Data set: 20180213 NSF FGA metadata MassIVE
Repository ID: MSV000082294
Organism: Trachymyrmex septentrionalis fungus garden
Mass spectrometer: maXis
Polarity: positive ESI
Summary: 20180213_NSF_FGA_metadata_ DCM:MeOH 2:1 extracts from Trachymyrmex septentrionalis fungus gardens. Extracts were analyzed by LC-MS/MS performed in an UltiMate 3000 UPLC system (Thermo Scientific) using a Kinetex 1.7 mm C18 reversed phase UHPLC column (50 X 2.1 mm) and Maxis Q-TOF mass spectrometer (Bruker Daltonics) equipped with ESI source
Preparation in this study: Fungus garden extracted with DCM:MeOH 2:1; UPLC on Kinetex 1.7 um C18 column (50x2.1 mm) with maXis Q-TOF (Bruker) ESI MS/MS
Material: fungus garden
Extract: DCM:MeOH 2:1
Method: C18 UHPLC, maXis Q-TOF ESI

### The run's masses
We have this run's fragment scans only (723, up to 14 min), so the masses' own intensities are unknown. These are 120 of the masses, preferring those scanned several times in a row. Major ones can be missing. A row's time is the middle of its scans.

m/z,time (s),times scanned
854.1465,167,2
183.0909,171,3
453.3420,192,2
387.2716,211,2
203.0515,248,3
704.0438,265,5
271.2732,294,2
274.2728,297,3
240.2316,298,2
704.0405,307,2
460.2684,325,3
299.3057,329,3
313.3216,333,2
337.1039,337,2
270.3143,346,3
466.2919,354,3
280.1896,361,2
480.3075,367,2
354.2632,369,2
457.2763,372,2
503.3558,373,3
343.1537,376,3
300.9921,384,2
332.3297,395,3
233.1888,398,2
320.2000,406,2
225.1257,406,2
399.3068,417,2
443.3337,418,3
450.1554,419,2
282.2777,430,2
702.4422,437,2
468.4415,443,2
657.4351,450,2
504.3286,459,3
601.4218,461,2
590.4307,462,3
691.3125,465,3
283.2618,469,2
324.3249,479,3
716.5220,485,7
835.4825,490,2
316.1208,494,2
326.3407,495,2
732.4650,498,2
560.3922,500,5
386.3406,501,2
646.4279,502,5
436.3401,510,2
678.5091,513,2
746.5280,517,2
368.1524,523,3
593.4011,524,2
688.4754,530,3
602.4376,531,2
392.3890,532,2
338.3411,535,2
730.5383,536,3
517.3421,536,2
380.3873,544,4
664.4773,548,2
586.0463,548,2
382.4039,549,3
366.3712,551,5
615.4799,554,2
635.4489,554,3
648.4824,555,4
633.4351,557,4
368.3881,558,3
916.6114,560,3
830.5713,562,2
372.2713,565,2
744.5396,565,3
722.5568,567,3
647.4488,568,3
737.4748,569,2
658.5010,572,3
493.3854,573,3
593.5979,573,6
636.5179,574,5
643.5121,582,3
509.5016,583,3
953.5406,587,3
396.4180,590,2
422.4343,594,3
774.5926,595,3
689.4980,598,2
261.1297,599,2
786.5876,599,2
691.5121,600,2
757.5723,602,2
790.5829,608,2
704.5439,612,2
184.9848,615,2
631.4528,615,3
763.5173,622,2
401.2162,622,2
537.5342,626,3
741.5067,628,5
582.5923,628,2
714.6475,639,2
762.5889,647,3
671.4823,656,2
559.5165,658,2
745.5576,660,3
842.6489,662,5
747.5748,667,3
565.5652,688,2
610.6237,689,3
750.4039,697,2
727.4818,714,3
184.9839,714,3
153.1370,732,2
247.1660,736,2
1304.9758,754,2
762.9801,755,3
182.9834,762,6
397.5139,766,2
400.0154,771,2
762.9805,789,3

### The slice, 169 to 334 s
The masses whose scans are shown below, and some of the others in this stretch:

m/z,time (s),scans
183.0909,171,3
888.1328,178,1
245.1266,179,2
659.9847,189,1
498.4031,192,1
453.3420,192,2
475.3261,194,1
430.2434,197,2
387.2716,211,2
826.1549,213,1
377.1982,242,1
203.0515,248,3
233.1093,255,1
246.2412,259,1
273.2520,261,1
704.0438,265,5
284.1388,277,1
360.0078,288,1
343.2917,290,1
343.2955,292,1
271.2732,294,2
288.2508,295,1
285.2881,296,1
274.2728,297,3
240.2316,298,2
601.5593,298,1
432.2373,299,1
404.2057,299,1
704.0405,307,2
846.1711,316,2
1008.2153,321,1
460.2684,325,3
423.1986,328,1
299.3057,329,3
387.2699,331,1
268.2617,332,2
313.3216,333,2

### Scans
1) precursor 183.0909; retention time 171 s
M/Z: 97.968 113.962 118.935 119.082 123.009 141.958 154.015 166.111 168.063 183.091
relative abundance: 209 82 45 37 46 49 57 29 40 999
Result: Ion formula C12H11N2+; adduct and structure open. This scan alone may not settle the call.

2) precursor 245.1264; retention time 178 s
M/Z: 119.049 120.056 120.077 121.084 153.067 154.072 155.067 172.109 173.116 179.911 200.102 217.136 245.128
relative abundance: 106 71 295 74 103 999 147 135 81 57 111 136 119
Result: Ion formula C14H17N2O2+; adduct and structure open. This scan alone may not settle the call. Much of the strong signal is not assigned to this ion.

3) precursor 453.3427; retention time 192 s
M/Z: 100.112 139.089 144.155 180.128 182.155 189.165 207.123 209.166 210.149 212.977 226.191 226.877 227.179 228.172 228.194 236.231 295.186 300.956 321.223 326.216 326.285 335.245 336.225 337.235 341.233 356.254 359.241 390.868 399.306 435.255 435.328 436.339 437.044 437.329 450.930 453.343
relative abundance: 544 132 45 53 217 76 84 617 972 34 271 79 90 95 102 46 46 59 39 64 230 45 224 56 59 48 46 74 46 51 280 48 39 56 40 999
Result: Ion formula C24H45N4O4+; adduct and structure open. Class: Lactams.
Peak formulas, by exact mass:
- m/z 100.112 C6H14N+
- m/z 207.123 C10H15N4O+
- m/z 209.166 C12H21N2O+
- m/z 210.149 C12H20NO2+
- m/z 226.191 C12H24N3O+
- m/z 227.179 C17H23+
- m/z 326.285 C23H36N+
- m/z 336.225 C18H30N3O3+
- m/z 337.235 C20H33O4+
- m/z 356.254 C18H34N3O4+ loss of C6H11N
- m/z 435.328 C24H43N4O3+ loss of H2O
- m/z 453.343 C24H45N4O4+ precursor

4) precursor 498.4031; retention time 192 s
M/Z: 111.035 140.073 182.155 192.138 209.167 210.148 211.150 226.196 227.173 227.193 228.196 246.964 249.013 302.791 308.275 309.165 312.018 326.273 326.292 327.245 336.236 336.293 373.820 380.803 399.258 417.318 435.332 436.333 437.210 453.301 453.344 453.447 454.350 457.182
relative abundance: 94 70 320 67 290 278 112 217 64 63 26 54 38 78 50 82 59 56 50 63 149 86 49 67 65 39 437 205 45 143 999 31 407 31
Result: Tentative composition C31H52N3O2+.
Peak formulas, by exact mass:
- m/z 182.155 C11H20NO+
- m/z 192.138 C12H18NO+
- m/z 210.148 C12H20NO2+
- m/z 327.245 C21H31N2O+
- m/z 435.332 C29H43N2O+
- m/z 436.333 C28H42N3O+
- m/z 453.344 C29H45N2O2+ loss of C2H7N
Possible structures for C31H51N3O2 [M+H]+ (probability):
- CCC(C)C1=NC2CCC34CC35C(=O)CC3(C)C(C(C)N(C)C)C(O)CC3(C)C5CCC4C2(C)CN1 (0.29)
- CC(C)C1=NC2CCC34CC35C(=O)CC3(C)C(C(C)N(C)C)C(O)CC3(C)C5CCC4C2(C)CN1C (0.12)
- CCC(C)C1=NC2CC=C3CC4C(=O)CC5(C)C(C(C)N(C)C)C(O)CC5(C)C4CCC3C2(C)CN1 (0.12)
- something else (0.47)

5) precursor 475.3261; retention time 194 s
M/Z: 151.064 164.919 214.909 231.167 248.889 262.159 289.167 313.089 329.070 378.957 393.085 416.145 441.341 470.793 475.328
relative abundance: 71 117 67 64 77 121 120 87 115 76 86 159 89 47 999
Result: Ion formula C24H44N4NaO4+; adduct and structure open. Another ion of the same compound would help confirm this.

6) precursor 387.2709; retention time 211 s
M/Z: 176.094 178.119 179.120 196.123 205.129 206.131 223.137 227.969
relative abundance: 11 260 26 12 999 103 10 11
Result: Ion formula C20H36N4NaO2+; adduct and structure open.
Peak formulas, by exact mass:
- m/z 178.119 C9H17NNaO+
- m/z 205.129 C10H18N2NaO+

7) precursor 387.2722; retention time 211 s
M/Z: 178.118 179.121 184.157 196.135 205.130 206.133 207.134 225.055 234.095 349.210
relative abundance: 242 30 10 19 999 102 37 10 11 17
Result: Ion formula C20H36N4NaO2+; adduct and structure open.
Peak formulas, by exact mass:
- m/z 205.130 C10H18N2NaO+

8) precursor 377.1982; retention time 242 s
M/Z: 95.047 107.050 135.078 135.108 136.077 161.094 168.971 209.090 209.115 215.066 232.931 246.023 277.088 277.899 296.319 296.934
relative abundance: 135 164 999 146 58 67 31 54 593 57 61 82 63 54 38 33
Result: Tentative composition C21H29O6+. This scan alone may not settle the call. Much of the strong signal is not assigned to this ion.

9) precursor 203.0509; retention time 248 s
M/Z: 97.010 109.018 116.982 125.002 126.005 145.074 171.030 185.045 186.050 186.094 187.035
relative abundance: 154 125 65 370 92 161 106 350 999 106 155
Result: Ion formula C12H11OS+; adduct and structure open. This scan alone may not settle the call.

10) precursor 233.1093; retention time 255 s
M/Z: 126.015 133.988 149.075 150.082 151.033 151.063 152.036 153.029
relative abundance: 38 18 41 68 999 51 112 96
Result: [M+H]+ of C13H16N2S, probably N-Cyclohexyl-1,3-benzothiazol-2-amine, c1ccc2sc(NC3CCCCC3)nc2c1. This scan alone may not settle the call.
Peak formulas, by exact mass:
- m/z 151.033 C7H7N2S+ loss of C6H10
Possible structures for C13H16N2S [M+H]+ (probability):
- N-Cyclohexyl-1,3-benzothiazol-2-amine, c1ccc2sc(NC3CCCCC3)nc2c1 (0.71)
- something else (0.29)

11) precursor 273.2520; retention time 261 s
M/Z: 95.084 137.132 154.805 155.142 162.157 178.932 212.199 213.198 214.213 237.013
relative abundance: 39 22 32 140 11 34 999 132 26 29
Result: Ion formula C15H33N2O2+; adduct and structure open.
Peak formulas, by exact mass:
- m/z 155.142 C10H19O+
- m/z 212.199 C13H26NO+ loss of C2H7NO

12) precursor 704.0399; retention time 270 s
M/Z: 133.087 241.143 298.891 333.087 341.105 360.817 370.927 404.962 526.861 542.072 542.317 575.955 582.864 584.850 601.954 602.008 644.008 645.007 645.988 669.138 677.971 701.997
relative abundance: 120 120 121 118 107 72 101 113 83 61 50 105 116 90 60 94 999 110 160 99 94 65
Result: Level 4: C19H21ClF3N3O20 | [M+H]+.
Peak formulas, by exact mass:
- m/z 575.955 C12H10ClF3N3O18+
- m/z 645.007 C17H17ClF3N2O19+ loss of C2H5NO
- m/z 645.988 C17H16ClF3NO20+ loss of C2H6N2

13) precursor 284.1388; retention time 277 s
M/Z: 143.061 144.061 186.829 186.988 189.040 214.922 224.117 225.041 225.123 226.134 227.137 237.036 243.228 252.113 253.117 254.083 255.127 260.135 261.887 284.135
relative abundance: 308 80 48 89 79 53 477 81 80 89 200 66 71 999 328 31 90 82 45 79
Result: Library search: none. No confident formula. Losses from the precursor: CH4O to 252.113, C2H4O2 to 224.117.

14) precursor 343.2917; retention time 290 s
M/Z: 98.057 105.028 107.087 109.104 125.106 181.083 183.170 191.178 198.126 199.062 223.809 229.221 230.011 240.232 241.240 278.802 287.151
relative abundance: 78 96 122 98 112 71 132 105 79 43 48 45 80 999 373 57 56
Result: Tentative composition C19H39N2O3+. This scan alone may not settle the call.
Peak formulas, by exact mass:
- m/z 125.106 C7H13N2+
- m/z 240.232 C15H30NO+

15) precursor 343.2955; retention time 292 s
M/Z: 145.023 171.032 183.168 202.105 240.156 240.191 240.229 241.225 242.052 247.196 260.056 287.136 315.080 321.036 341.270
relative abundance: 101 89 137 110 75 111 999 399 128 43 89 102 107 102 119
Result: Ion formula C19H39N2O3+; adduct and structure open. Much of the strong signal is not assigned to this ion.

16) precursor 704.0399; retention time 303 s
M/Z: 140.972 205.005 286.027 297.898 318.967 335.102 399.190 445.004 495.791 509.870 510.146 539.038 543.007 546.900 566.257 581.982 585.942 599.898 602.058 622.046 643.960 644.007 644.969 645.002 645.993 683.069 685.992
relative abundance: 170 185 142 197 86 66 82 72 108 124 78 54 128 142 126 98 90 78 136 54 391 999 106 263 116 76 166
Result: Formula C19H21ClF3N3O20 ([M+H]+), rings plus double bonds: 9. No structure assigned.
Peak formulas, by exact mass:
- m/z 140.972 C4HClF3+
- m/z 644.969 C16H13ClF3N2O20+ loss of C3H9N
- m/z 645.002 C17H17ClF3N2O19+ loss of C2H5NO
- m/z 645.993 C17H16ClF3NO20+ loss of C2H6N2

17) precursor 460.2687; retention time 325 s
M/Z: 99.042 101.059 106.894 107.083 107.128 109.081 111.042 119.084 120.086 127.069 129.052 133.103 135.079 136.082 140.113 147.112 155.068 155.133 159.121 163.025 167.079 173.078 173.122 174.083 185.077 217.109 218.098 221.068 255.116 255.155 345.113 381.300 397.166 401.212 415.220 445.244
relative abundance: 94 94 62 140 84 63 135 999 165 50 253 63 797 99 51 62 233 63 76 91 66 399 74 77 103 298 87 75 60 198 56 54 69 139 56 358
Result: Ion formula C26H38NO6+; adduct and structure open.
Peak formulas, by exact mass:
- m/z 101.059 C5H9O2+
- m/z 119.084 C9H11+
- m/z 135.079 C9H11O+

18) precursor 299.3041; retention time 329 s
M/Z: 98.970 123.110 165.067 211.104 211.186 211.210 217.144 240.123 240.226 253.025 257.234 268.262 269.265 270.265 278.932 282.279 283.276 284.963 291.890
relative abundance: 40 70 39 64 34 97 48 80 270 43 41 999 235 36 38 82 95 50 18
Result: C18H39N2O+; most likely C18H38N2O as [M+H]+. No structure assigned.
Peak formulas, by exact mass:
- m/z 268.262 C17H34NO+ loss of CH5N
- m/z 282.279 C18H36NO+ loss of NH3
- m/z 283.276 C17H35N2O+ loss of CH4

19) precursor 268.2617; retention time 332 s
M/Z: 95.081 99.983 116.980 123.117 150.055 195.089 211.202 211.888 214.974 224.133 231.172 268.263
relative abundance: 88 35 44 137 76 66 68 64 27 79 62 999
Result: Tentative composition C17H34NO+. Possibly formed in the source.

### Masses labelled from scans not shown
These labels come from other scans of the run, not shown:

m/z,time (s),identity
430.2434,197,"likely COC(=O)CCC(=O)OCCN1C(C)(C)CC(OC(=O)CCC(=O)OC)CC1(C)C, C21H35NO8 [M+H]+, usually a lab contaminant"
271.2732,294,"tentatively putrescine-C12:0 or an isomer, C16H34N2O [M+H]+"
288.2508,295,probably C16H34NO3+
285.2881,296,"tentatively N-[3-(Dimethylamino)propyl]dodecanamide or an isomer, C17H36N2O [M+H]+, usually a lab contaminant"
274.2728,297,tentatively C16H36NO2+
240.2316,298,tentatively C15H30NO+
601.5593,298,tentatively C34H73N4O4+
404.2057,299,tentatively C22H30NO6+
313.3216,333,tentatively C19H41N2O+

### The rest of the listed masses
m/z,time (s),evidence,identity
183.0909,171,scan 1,probably C12H11N2+
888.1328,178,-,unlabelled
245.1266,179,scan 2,probably C14H17N2O2+ (the spectrum may be mixed)
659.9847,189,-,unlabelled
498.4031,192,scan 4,tentatively C31H52N3O2+
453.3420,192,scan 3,C24H45N4O4+
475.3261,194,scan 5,probably C24H44N4NaO4+
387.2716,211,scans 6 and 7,C20H36N4NaO2+
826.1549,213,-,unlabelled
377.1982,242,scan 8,tentatively C21H29O6+ (the spectrum may be mixed)
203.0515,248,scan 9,probably C12H11OS+
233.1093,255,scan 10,"likely N-Cyclohexyl-1,3-benzothiazol-2-amine, C13H16N2S [M+H]+, usually a lab contaminant"
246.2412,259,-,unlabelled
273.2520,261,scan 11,C15H33N2O2+
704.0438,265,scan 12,probably C19H21ClF3N3O20 [M+H]+
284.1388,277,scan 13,unlabelled
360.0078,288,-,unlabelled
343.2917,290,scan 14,tentatively C19H39N2O3+
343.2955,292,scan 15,probably C19H39N2O3+ (the spectrum may be mixed)
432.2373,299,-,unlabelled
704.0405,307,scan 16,probably C19H21ClF3N3O20 [M+H]+
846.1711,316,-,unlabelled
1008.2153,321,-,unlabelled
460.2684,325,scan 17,C26H38NO6+
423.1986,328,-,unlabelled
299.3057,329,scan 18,probably C18H38N2O [M+H]+
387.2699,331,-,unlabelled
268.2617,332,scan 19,tentatively C17H34NO+